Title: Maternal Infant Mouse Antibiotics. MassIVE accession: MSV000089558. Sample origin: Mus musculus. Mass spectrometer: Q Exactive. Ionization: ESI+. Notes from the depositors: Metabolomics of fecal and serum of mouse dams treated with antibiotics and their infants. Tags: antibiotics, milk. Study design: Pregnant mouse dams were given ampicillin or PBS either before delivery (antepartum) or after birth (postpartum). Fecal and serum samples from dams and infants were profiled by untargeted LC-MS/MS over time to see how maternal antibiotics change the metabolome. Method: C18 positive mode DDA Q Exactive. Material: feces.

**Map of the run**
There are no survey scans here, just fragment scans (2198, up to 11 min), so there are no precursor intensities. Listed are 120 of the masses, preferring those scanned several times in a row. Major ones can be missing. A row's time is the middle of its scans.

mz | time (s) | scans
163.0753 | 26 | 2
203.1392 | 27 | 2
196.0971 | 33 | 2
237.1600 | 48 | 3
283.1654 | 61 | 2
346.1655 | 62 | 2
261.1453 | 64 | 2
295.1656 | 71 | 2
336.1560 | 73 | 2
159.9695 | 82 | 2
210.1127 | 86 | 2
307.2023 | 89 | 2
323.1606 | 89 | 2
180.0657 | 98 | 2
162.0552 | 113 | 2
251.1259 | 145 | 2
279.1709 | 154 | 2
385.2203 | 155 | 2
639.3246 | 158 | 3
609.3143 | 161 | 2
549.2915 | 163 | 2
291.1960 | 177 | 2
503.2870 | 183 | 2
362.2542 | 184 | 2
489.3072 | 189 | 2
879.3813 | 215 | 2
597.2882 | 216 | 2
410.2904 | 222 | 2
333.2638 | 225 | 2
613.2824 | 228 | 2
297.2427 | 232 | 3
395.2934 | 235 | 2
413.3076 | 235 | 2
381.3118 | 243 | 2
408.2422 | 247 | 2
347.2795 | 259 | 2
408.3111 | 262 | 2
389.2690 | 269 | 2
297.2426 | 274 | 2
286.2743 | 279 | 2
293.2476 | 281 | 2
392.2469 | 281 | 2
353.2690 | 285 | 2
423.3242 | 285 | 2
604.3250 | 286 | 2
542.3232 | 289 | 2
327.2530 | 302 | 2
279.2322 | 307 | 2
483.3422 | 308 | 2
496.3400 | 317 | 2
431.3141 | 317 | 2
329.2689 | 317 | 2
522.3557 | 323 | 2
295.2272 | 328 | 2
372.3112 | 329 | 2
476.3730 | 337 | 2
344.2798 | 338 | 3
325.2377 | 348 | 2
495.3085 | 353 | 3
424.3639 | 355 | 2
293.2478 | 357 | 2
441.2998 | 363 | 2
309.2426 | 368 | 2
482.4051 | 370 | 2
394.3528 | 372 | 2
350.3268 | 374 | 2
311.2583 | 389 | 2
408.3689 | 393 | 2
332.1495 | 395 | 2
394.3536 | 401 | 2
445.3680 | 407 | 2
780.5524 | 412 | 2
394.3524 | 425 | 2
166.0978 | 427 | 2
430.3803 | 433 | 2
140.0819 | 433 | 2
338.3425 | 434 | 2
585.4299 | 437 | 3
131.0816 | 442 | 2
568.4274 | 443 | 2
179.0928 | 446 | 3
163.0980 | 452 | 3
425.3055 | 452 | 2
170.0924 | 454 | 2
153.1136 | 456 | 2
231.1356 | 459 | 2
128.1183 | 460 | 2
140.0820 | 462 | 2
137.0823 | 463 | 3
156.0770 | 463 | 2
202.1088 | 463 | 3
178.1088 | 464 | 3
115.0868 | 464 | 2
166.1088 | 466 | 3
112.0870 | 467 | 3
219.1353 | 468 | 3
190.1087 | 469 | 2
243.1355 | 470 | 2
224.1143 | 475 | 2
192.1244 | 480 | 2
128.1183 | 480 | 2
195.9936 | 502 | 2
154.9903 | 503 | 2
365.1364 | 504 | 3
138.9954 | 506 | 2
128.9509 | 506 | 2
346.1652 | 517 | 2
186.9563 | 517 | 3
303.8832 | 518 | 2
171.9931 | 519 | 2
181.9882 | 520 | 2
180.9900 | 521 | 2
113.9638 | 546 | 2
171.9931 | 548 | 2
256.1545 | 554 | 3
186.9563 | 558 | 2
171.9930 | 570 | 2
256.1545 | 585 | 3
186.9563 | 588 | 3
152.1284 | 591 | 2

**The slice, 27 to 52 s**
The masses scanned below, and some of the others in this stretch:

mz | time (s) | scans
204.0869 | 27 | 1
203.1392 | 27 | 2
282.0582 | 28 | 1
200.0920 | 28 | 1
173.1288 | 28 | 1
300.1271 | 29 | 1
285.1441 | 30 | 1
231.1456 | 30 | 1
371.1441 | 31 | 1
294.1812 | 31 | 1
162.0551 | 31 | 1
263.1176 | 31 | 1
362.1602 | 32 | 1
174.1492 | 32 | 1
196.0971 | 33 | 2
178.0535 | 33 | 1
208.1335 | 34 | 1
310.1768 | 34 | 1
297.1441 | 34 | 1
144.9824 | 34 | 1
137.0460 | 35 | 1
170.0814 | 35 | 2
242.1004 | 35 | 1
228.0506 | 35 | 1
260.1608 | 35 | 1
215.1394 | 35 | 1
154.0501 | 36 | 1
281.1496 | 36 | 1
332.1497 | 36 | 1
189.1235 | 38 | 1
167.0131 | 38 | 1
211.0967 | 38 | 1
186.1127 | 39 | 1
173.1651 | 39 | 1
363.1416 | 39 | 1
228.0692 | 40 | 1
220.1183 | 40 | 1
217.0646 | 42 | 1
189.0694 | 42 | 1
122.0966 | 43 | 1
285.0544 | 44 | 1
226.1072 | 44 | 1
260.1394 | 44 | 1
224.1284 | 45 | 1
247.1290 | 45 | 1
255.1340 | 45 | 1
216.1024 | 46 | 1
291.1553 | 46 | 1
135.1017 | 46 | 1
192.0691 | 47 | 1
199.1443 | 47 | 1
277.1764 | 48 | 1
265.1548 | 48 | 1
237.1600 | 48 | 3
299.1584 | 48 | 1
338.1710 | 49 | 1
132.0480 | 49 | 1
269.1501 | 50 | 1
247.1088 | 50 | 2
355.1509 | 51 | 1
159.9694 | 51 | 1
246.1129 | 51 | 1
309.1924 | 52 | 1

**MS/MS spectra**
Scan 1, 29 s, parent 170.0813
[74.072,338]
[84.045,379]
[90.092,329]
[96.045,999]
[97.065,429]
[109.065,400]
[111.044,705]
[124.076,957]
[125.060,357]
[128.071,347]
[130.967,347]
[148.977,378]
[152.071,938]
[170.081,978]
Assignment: C8H12NO3+; most likely C8H11NO3 as [M+H]+. No structure assigned. Confidence 0.84.
Assigned peaks: 170.081 = precursor; 152.071 = C8H10NO2+ (H2O lost); 128.071 = C6H10NO2+ (C2H2O lost); 125.060 = C7H9O2+ (CH3NO lost); 124.076 = C7H10NO+ (CH2O2 lost); 111.044 = C6H7O2+ (C2H5NO lost); 109.065 = C7H9O+ (CH3NO2 lost); 97.065 = C6H9O+ (C2H3NO2 lost); 96.045 = C5H6NO+ (C3H6O2 lost); 84.045 = C4H6NO+ (C4H6O2 lost)

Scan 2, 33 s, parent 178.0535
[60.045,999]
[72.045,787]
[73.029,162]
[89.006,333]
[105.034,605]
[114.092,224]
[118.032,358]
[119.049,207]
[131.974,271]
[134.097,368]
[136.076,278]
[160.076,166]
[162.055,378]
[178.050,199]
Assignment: C6H12NO3S+; most likely C6H11NO3S as [M+H]+. No structure assigned. Confidence 0.77.
Possible structures for C6H11NO3S [M+H]+ (probability): 3-(acetamidomethylsulfanyl)propanoic acid, CC(=O)NCSCCC(=O)O: 0.31; none of these: 0.69
Assigned peaks: 118.032 = C4H8NOS+ (C2H4O2 lost); 114.092 = C6H12NO+ (O2S lost); 89.006 = C3H5OS+ (C3H7NO2 lost); 73.029 = C3H5O2+ (C3H7NOS lost); 72.045 = C3H6NO+ (C3H6O2S lost); 60.045 = C2H6NO+ (C4H6O2S lost)

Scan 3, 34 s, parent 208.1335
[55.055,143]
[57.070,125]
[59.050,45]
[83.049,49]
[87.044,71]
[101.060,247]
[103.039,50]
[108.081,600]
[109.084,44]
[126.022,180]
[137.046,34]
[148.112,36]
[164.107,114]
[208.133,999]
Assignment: Composition C12H18NO2+; not identified further. Confidence 1.00.
Assigned peaks: 208.133 = precursor; 164.107 = C10H14NO+ (C2H4O lost); 148.112 = C10H14N+ (C2H4O2 lost); 108.081 = C7H10N+ (C5H8O2 lost); 101.060 = C5H9O2+ (C7H9N lost); 87.044 = C4H7O2+ (C8H11N lost); 83.049 = C5H7O+ (C7H11NO lost); 59.050 = C3H7O+ (C9H11NO lost); 57.070 = C4H9+ (C8H9NO2 lost); 55.055 = C4H7+ (C8H11NO2 lost)

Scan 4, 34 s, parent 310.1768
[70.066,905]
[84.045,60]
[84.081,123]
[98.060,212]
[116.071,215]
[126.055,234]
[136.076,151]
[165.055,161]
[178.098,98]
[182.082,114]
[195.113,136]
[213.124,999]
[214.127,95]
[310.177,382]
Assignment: Likely Pro-Pro-Pro, O=C(O)C1CCCN1C(=O)C1CCCN1C(=O)C1CCCN1 or a close isomer (C15H23N3O4, [M+H]+). Confidence 0.76. Likely class: Polypeptides.
Assigned peaks: 310.177 = precursor; 213.124 = C10H17N2O3+ (C5H7NO lost); 195.113 = C10H15N2O2+ (C5H9NO2 lost); 182.082 = C9H12NO3+ (C6H12N2O lost); 178.098 = C9H12N3O+ (C6H12O3 lost); 165.055 = C9H9O3+ (C6H15N3O lost); 136.076 = C8H10NO+ (C7H14N2O3 lost); 126.055 = C6H8NO2+ (C9H16N2O2 lost); 116.071 = C5H10NO2+ (C10H14N2O2 lost); 98.060 = C5H8NO+; 84.081 = C5H10N+; 84.045 = C4H6NO+; 70.066 = C4H8N+

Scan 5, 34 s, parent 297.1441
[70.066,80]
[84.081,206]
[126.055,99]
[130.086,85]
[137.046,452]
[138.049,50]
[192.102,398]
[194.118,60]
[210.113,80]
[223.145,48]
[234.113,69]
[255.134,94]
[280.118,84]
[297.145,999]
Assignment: Best ion formula, uncertain: C14H21N2O5+. Another ion of the same compound would help confirm this. Confidence 0.55.
Assigned peaks: 297.145 = precursor; 280.118 = C14H18NO5+ (NH3 lost); 255.134 = C12H19N2O4+ (C2H2O lost); 234.113 = C13H16NO3+ (CH5NO2 lost); 223.145 = C12H19N2O2+ (C2H2O3 lost); 210.113 = C11H16NO3+ (C3H5NO2 lost); 194.118 = C11H16NO2+ (C3H5NO3 lost); 192.102 = C11H14NO2+ (C3H7NO3 lost); 130.086 = C6H12NO2+ (C8H9NO3 lost); 126.055 = C6H8NO2+ (C8H13NO3 lost); 84.081 = C5H10N+; 70.066 = C4H8N+

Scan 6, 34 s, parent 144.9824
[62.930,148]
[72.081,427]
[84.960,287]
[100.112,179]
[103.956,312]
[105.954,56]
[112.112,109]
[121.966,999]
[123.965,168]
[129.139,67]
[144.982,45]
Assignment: Likely inorganic or metal-containing ion. Confidence 0.80.

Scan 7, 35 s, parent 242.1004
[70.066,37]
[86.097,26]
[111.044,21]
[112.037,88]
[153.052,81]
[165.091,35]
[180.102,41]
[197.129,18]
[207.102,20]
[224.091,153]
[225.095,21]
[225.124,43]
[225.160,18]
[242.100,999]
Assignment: [M+Na]+ of C9H17NO5; best candidate, uncertain: pantothenic acid, CC(C)(CO)C(O)C(=O)NCCC(=O)O.

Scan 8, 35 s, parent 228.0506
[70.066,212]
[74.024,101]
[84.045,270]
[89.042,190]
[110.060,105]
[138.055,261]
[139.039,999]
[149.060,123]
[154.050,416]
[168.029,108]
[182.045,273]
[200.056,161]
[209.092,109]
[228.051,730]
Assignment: C9H10NO6+; most likely C9H9NO6 as [M+H]+. No structure assigned. Confidence 0.73.
Assigned peaks: 228.051 = precursor; 200.056 = C8H10NO5+ (CO lost); 182.045 = C8H8NO4+ (CH2O2 lost); 168.029 = C7H6NO4+ (C2H4O2 lost); 154.050 = C7H8NO3+ (C2H2O3 lost); 139.039 = C7H7O3+ (C2H3NO3 lost); 138.055 = C7H8NO2+ (C2H2O4 lost); 110.060 = C6H8NO+ (C3H2O5 lost); 84.045 = C4H6NO+ (C5H4O5 lost); 74.024 = C2H4NO2+ (C7H6O4 lost)

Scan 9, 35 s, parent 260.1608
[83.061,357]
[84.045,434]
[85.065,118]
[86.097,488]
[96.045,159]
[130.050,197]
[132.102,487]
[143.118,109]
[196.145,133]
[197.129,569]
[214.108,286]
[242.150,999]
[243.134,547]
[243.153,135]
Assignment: C11H22N3O4+; most likely C11H21N3O4 as [M+H]+. No structure assigned. Confidence 0.96. Likely class: Carboxylic acids and derivatives.
Possible structures for C11H21N3O4 [M+H]+ (probability): Gln-Ile, CCC(C)C(NC(=O)C(N)CCC(N)=O)C(=O)O: 0.10; Gln-Leu, CC(C)CC(NC(=O)C(N)CCC(N)=O)C(=O)O: 0.06; none of these: 0.84
Assigned peaks: 243.134 = C11H19N2O4+ (NH3 lost); 242.150 = C11H20N3O3+ (H2O lost); 214.108 = C10H16NO4+ (CH6N2 lost); 197.129 = C10H17N2O2+ (CH5NO2 lost); 196.145 = C10H18N3O+ (CH2O2 + H2O lost); 143.118 = C7H15N2O+ (C4H7NO3 lost); 132.102 = C6H14NO2+ (C5H8N2O2 lost); 130.050 = C5H8NO3+ (C6H14N2O lost); 96.045 = C5H6NO+ (C6H16N2O3 lost); 86.097 = C5H12N+ (C6H10N2O4 lost); 85.065 = C5H9O+ (C6H13N3O3 lost); 84.045 = C4H6NO+ (C7H16N2O3 lost); 83.061 = C4H7N2+ (C7H15NO4 lost)

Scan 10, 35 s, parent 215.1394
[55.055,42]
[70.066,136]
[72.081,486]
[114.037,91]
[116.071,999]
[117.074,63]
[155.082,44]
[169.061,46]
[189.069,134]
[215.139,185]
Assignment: C10H18N2O3, [M+H]+: Valylproline or an isomer (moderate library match). CC(C)C(N)C(=O)N1CCCC1C(=O)O. (Organic acids and derivatives / Carboxylic acids and derivatives).
Assigned peaks: 215.139 = precursor; 116.071 = C5H10NO2+ (C5H9NO lost); 72.081 = C4H10N+ (C6H9NO3 lost); 70.066 = C4H8N+ (C6H11NO3 lost); 55.055 = C4H7+ (C6H12N2O3 lost)

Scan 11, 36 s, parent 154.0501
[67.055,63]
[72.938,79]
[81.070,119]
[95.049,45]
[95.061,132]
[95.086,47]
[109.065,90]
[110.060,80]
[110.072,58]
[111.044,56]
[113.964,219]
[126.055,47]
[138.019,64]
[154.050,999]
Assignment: Best ion formula, uncertain: C7H8NO3+. A better scan would help confirm this.

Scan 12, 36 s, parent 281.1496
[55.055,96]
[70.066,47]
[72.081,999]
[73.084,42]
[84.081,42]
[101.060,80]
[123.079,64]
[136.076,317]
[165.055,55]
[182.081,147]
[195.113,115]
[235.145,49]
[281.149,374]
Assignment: Likely Val-Tyr, CC(C)C(N)C(=O)NC(Cc1ccc(O)cc1)C(=O)O or a close isomer (C14H20N2O4, [M+H]+). Confidence 0.71. Likely class: Carboxylic acids and derivatives.
Assigned peaks: 281.149 = precursor; 235.145 = C13H19N2O2+ (CH2O2 lost); 195.113 = C10H15N2O2+ (C4H6O2 lost); 182.081 = C9H12NO3+ (C5H9NO lost); 165.055 = C9H9O3+ (C5H12N2O lost); 136.076 = C8H10NO+ (C6H11NO3 lost); 101.060 = C5H9O2+ (C9H12N2O2 lost); 84.081 = C5H10N+ (C9H11NO4 lost); 72.081 = C4H10N+; 70.066 = C4H8N+; 55.055 = C4H7+

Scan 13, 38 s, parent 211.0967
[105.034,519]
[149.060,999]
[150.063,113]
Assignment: C11H15O4+; most likely C11H14O4 as [M+H]+. No structure assigned. Confidence 0.99. Likely class: Benzene and substituted derivatives.
Possible structures for C11H14O4 [M+H]+ (probability): 2-(2-Hydroxyethoxy)ethyl benzoate, O=C(OCCOCCO)c1ccccc1: 0.56; none of these: 0.44
Assigned peaks: 149.060 = C9H9O2+ (C2H6O2 lost); 105.034 = C7H5O+ (C4H10O3 lost)

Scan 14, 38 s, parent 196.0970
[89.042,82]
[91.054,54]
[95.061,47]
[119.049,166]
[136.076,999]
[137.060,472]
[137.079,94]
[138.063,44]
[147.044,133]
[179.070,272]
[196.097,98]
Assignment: [M+H]+, C10H13NO3, COC(=O)C(N)Cc1ccc(O)cc1, Tyrosine methyl ester [level 2]. (Organic acids and derivatives > Carboxylic acids and derivatives).
Assigned peaks: 196.097 = precursor; 179.070 = C10H11O3+ (NH3 lost); 147.044 = C9H7O2+; 137.060 = C8H9O2+ (C2H5NO lost); 136.076 = C8H10NO+ tyrosine immonium; 119.049 = C8H7O+ (C2H7NO2 lost); 91.054 = C7H7+ benzyl/tropylium

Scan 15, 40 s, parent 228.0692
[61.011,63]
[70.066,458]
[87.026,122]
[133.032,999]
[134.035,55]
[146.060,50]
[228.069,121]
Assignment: Best ion formula, uncertain: C10H14NO3S+. Confidence 0.70.
Possible structures for C10H14NO3S [M]+ (probability): CSCCC(C(=O)O)[n+]1cccc(O)c1 (in silico): 0.17; none of these: 0.83
Assigned peaks: 228.069 = precursor; 146.060 = C9H8NO+; 133.032 = C5H9O2S+ (C5H5NO lost); 87.026 = C4H7S+ (C6H7NO3 lost); 70.066 = C4H8N+ (C6H6O3S lost); 61.011 = C2H5S+ (C8H9NO3 lost)

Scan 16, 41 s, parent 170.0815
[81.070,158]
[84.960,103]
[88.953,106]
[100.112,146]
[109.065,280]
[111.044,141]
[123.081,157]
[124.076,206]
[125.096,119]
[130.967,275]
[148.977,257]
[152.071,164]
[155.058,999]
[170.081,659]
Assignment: Composition C8H12NO3+; not identified further. Confidence 0.97.
Assigned peaks: 170.081 = precursor; 155.058 = C7H9NO3+•; 152.071 = C8H10NO2+ (H2O lost); 124.076 = C7H10NO+ (CH2O2 lost); 111.044 = C6H7O2+ (C2H5NO lost); 109.065 = C7H9O+ (CH3NO2 lost); 81.070 = C6H9+ (C2H3NO3 lost)

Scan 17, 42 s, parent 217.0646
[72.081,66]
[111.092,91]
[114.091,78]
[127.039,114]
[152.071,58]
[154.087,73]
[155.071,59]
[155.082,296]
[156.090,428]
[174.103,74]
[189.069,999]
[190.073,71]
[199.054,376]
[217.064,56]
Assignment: C8H13N2O3S+; most likely C8H12N2O3S as [M+H]+. No structure assigned. Confidence 0.76.
Assigned peaks: 217.064 = precursor; 199.054 = C8H11N2O2S+ (H2O lost); 189.069 = C7H13N2O2S+ (CO lost); 155.082 = C7H11N2O2+ (CH2OS lost); 155.071 = C8H11O3+ (H2N2S lost); 154.087 = C8H12NO2+ (HNOS lost); 152.071 = C8H10NO2+ (H3NOS lost); 127.039 = C6H7O3+ (C2H6N2S lost); 114.091 = C6H12NO+ (C2HNO2S lost); 111.092 = C6H11N2+ (C2H2O3S lost); 72.081 = C4H10N+ (C4H3NO3S lost)

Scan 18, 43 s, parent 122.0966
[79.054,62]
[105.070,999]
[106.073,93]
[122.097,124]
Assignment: Composition C8H12N+; not identified further. Confidence 1.00. Likely class: Benzene and substituted derivatives.
Assigned peaks: 122.097 = precursor; 105.070 = C8H9+ (NH3 lost); 79.054 = C6H7+ (C2H5N lost)

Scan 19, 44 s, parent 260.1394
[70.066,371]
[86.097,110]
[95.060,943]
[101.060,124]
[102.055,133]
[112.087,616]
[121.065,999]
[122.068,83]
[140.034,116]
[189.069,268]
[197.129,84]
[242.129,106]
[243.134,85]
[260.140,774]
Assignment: C14H18N3O2+; most likely C14H17N3O2 as [M+H]+. No structure assigned. Confidence 0.97.
Possible structures for C14H17N3O2 [M+H]+ (probability): O=C(CCc1ccccc1O)NCCc1cnc[nH]1: 0.19; none of these: 0.81
Assigned peaks: 260.140 = precursor; 242.129 = C14H16N3O+ (H2O lost); 121.065 = C8H9O+ (C6H9N3O lost); 112.087 = C5H10N3+ (C9H8O2 lost); 102.055 = C4H8NO2+ (C10H10N2 lost); 101.060 = C5H9O2+ (C9H9N3 lost); 95.060 = C5H7N2+ (C9H11NO2 lost); 86.097 = C5H12N+ (C9H6N2O2 lost); 70.066 = C4H8N+ (C10H10N2O2 lost)

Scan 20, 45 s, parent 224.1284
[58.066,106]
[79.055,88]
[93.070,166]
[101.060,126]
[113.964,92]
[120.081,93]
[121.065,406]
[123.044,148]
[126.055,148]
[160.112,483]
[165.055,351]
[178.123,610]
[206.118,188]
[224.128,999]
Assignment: Composition C12H18NO3+; not identified further. Confidence 1.00. Likely class: Carboxylic acids and derivatives.
Assigned peaks: 224.128 = precursor; 206.118 = C12H16NO2+ (H2O lost); 178.123 = C11H16NO+ (CH2O2 lost); 165.055 = C9H9O3+ (C3H9N lost); 160.112 = C11H14N+ (CH2O2 + H2O lost); 126.055 = C6H8NO2+ (C6H10O lost); 123.044 = C7H7O2+ (C5H11NO lost); 121.065 = C8H9O+ (C4H9NO2 lost); 120.081 = C8H10N+ (C4H8O3 lost); 101.060 = C5H9O2+ (C7H9NO lost); 93.070 = C7H9+ (C5H9NO3 lost); 79.055 = C6H7+ (C6H11NO3 lost); 58.066 = C3H8N+ (C9H10O3 lost)

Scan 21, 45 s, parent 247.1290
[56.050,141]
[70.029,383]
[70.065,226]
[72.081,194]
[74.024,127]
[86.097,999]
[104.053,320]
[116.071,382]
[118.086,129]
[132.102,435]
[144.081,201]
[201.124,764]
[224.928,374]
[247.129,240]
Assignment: C10H19N2O5+; most likely C10H18N2O5 as [M+H]+. No structure assigned. Confidence 0.95.
Possible structures for C10H18N2O5 [M+H]+ (probability): Asp-Ile, CCC(C)C(NC(=O)C(N)CC(=O)O)C(=O)O: 0.10; aspartylleucine, CC(C)CC(NC(=O)C(N)CC(=O)O)C(=O)O: 0.06; none of these: 0.84
Assigned peaks: 247.129 = precursor; 201.124 = C9H17N2O3+ (CH2O2 lost); 132.102 = C6H14NO2+ (C4H5NO3 lost); 118.086 = C5H12NO2+ (C5H7NO3 lost); 116.071 = C5H10NO2+ (C5H9NO3 lost); 86.097 = C5H12N+ (C5H7NO5 lost); 74.024 = C2H4NO2+ (C8H15NO3 lost); 72.081 = C4H10N+ (C6H9NO5 lost); 70.065 = C4H8N+ (C6H11NO5 lost); 70.029 = C3H4NO+ (C7H15NO4 lost); 56.050 = C3H6N+ (C7H13NO5 lost)

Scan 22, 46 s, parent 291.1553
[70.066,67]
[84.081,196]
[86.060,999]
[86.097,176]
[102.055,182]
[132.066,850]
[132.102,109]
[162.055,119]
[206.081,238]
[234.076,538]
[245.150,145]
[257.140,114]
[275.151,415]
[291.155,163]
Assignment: C12H23N2O6+; most likely C12H22N2O6 as [M+H]+. No structure assigned. Confidence 0.99. Likely class: Carboxylic acids and derivatives.
Assigned peaks: 291.155 = precursor; 245.150 = C11H21N2O4+ (CH2O2 lost); 206.081 = C11H12NO3+; 162.055 = C9H8NO2+; 132.102 = C6H14NO2+ (C6H9NO4 lost); 132.066 = C5H10NO3+ (C7H13NO3 lost); 102.055 = C4H8NO2+ (C8H15NO4 lost); 86.097 = C5H12N+; 86.060 = C4H8NO+; 84.081 = C5H10N+; 70.066 = C4H8N+

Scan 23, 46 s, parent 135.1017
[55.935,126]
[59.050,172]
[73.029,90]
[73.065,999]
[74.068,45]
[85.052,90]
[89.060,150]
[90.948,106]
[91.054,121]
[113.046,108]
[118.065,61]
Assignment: C6H15O3+; most likely C6H14O3 as [M+H]+. No structure assigned. Confidence 0.99. Likely class: Organooxygen compounds.
Assigned peaks: 89.060 = C4H9O2+ (C2H6O lost); 73.065 = C4H9O+ (C2H6O2 lost); 73.029 = C3H5O2+; 59.050 = C3H7O+ (C3H8O2 lost)

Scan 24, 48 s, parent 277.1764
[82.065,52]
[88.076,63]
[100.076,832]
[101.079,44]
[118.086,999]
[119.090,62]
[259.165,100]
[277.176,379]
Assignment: C12H25N2O5+; most likely C12H24N2O5 as [M+H]+. No structure assigned. Confidence 0.99. Likely class: Carboxylic acids and derivatives.
Assigned peaks: 277.176 = precursor; 259.165 = C12H23N2O4+ (H2O lost); 118.086 = C5H12NO2+ (C7H13NO3 lost); 100.076 = C5H10NO+ (C7H15NO4 lost); 88.076 = C4H10NO+ (C8H15NO4 lost); 82.065 = C5H8N+ (C7H17NO5 lost)

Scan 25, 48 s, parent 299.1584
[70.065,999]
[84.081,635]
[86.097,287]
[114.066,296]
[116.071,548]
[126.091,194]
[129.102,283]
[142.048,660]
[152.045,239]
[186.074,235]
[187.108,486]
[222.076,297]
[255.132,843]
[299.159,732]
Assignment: Appears at about the same time as scan 24, and the two masses fit one molecule, C12H24N2O5, as [M+H]+ there and [M+Na]+ here. So this ion is probably C12H24N2NaO5+.
Assigned peaks: 299.159 = precursor; 255.132 = C10H20N2NaO4+ (C2H4O lost); 187.108 = C8H15N2O3+ (C4H9NaO2 lost); 186.074 = C6H13NNaO4+ (C6H11NO lost); 142.048 = C4H9NNaO3+ (C8H15NO2 lost); 129.102 = C6H13N2O+ (C6H11NaO4 lost); 126.091 = C7H12NO+ (C5H12NNaO4 lost); 116.071 = C5H10NO2+ (C7H14NNaO3 lost); 86.097 = C5H12N+; 84.081 = C5H10N+; 70.065 = C4H8N+

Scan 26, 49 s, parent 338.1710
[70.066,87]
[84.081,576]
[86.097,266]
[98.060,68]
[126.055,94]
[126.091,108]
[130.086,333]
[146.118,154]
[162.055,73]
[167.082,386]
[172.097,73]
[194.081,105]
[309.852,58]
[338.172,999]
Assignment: Best ion formula, uncertain: C16H24N3O5+. Confidence 0.72.
Assigned peaks: 338.172 = precursor; 194.081 = C10H12NO3+ (C6H12N2O2 lost); 172.097 = C8H14NO3+ (C8H10N2O2 lost); 167.082 = C8H11N2O2+ (C8H13NO3 lost); 162.055 = C9H8NO2+ (C7H16N2O3 lost); 146.118 = C7H16NO2+ (C9H8N2O3 lost); 130.086 = C6H12NO2+; 126.091 = C7H12NO+; 126.055 = C6H8NO2+; 98.060 = C5H8NO+; 86.097 = C5H12N+; 84.081 = C5H10N+; 70.066 = C4H8N+

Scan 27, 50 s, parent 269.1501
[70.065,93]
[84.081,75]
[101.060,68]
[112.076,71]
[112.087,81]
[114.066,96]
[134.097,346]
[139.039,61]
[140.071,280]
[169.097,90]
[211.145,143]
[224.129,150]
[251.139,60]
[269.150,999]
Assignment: C13H21N2O4+; most likely C13H20N2O4 as [M+H]+. No structure assigned. Confidence 0.72.
Assigned peaks: 269.150 = precursor; 251.139 = C13H19N2O3+ (H2O lost); 224.129 = C12H18NO3+ (CH3NO lost); 211.145 = C11H19N2O2+ (C2H2O2 lost); 169.097 = C8H13N2O2+ (C5H8O2 lost); 140.071 = C7H10NO2+ (C6H11NO2 lost); 139.039 = C7H7O3+ (C6H14N2O lost); 134.097 = C9H12N+ (C4H9NO4 lost); 112.076 = C6H10NO+ (C7H11NO3 lost); 101.060 = C5H9O2+ (C8H12N2O2 lost); 84.081 = C5H10N+ (C8H11NO4 lost); 70.065 = C4H8N+ (C9H13NO4 lost)

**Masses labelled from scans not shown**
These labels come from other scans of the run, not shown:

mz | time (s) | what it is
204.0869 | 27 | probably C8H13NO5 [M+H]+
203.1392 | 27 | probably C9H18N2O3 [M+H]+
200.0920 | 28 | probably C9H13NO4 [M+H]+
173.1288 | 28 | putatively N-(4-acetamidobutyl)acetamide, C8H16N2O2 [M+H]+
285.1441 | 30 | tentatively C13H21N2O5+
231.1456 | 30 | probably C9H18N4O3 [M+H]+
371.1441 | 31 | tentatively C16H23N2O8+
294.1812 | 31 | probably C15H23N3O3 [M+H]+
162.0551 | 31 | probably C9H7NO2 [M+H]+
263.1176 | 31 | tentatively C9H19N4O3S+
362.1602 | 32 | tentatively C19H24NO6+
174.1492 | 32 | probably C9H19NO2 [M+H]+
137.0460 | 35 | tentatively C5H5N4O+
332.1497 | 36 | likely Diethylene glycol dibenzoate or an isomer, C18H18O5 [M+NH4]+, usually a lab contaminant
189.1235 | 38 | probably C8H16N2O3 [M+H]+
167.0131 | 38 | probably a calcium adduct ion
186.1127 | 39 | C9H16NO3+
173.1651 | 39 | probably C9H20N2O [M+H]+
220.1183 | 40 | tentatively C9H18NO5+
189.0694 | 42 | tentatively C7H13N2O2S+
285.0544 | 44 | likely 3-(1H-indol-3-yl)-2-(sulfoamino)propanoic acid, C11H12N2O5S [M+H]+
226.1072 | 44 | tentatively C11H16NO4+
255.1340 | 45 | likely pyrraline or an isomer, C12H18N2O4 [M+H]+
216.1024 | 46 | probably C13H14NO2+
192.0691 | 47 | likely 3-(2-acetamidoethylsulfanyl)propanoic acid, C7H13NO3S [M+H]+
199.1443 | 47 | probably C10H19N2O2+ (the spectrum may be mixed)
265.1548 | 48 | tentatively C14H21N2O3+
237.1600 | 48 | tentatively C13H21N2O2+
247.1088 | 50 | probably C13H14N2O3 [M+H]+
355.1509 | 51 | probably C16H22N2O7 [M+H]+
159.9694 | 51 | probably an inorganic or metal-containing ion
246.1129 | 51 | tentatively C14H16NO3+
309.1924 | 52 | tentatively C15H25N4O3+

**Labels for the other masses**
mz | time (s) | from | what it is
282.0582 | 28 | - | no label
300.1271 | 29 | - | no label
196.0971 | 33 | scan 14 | putatively Tyrosine methyl ester, C10H13NO3 [M+H]+
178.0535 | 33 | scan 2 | probably C6H11NO3S [M+H]+
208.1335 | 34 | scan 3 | C12H18NO2+
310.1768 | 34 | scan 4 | likely Pro-Pro-Pro or an isomer, C15H23N3O4 [M+H]+
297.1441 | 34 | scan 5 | tentatively C14H21N2O5+
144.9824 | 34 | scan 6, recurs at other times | probably an inorganic or metal-containing ion (perhaps background, or a peak's tail)
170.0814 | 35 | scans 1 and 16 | probably C8H11NO3 [M+H]+
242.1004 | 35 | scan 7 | tentatively pantothenic acid, C9H17NO5 [M+Na]+
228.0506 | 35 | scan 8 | probably C9H9NO6 [M+H]+
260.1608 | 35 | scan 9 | probably C11H21N3O4 [M+H]+
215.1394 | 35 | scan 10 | tentatively Valylproline or an isomer, C10H18N2O3 [M+H]+
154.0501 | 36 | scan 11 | tentatively C7H8NO3+
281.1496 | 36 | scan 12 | likely Val-Tyr or an isomer, C14H20N2O4 [M+H]+
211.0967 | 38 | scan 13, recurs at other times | probably C11H14O4 [M+H]+ (perhaps background, or a peak's tail)
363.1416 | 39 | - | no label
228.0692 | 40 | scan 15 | tentatively C10H14NO3S+
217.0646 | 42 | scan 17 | probably C8H12N2O3S [M+H]+
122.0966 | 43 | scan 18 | C8H12N+
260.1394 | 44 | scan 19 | probably C14H17N3O2 [M+H]+
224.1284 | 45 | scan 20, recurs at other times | C12H18NO3+ (perhaps background, or a peak's tail)
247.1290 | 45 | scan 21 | probably C10H18N2O5 [M+H]+
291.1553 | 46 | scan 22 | probably C12H22N2O6 [M+H]+
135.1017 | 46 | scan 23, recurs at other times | probably C6H14O3 [M+H]+ (perhaps background, or a peak's tail)
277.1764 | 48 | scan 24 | probably C12H24N2O5 [M+H]+
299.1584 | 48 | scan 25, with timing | probably [M+Na]+ of the molecule that gives 277.1764 (C12H24N2O5)
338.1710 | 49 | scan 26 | tentatively C16H24N3O5+
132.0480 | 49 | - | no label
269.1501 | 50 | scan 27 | probably C13H20N2O4 [M+H]+

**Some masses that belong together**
- At 48 s, 2 masses probably come from one molecule, C12H24N2O5: 277.1764 [M+H]+ and 299.1584 [M+Na]+.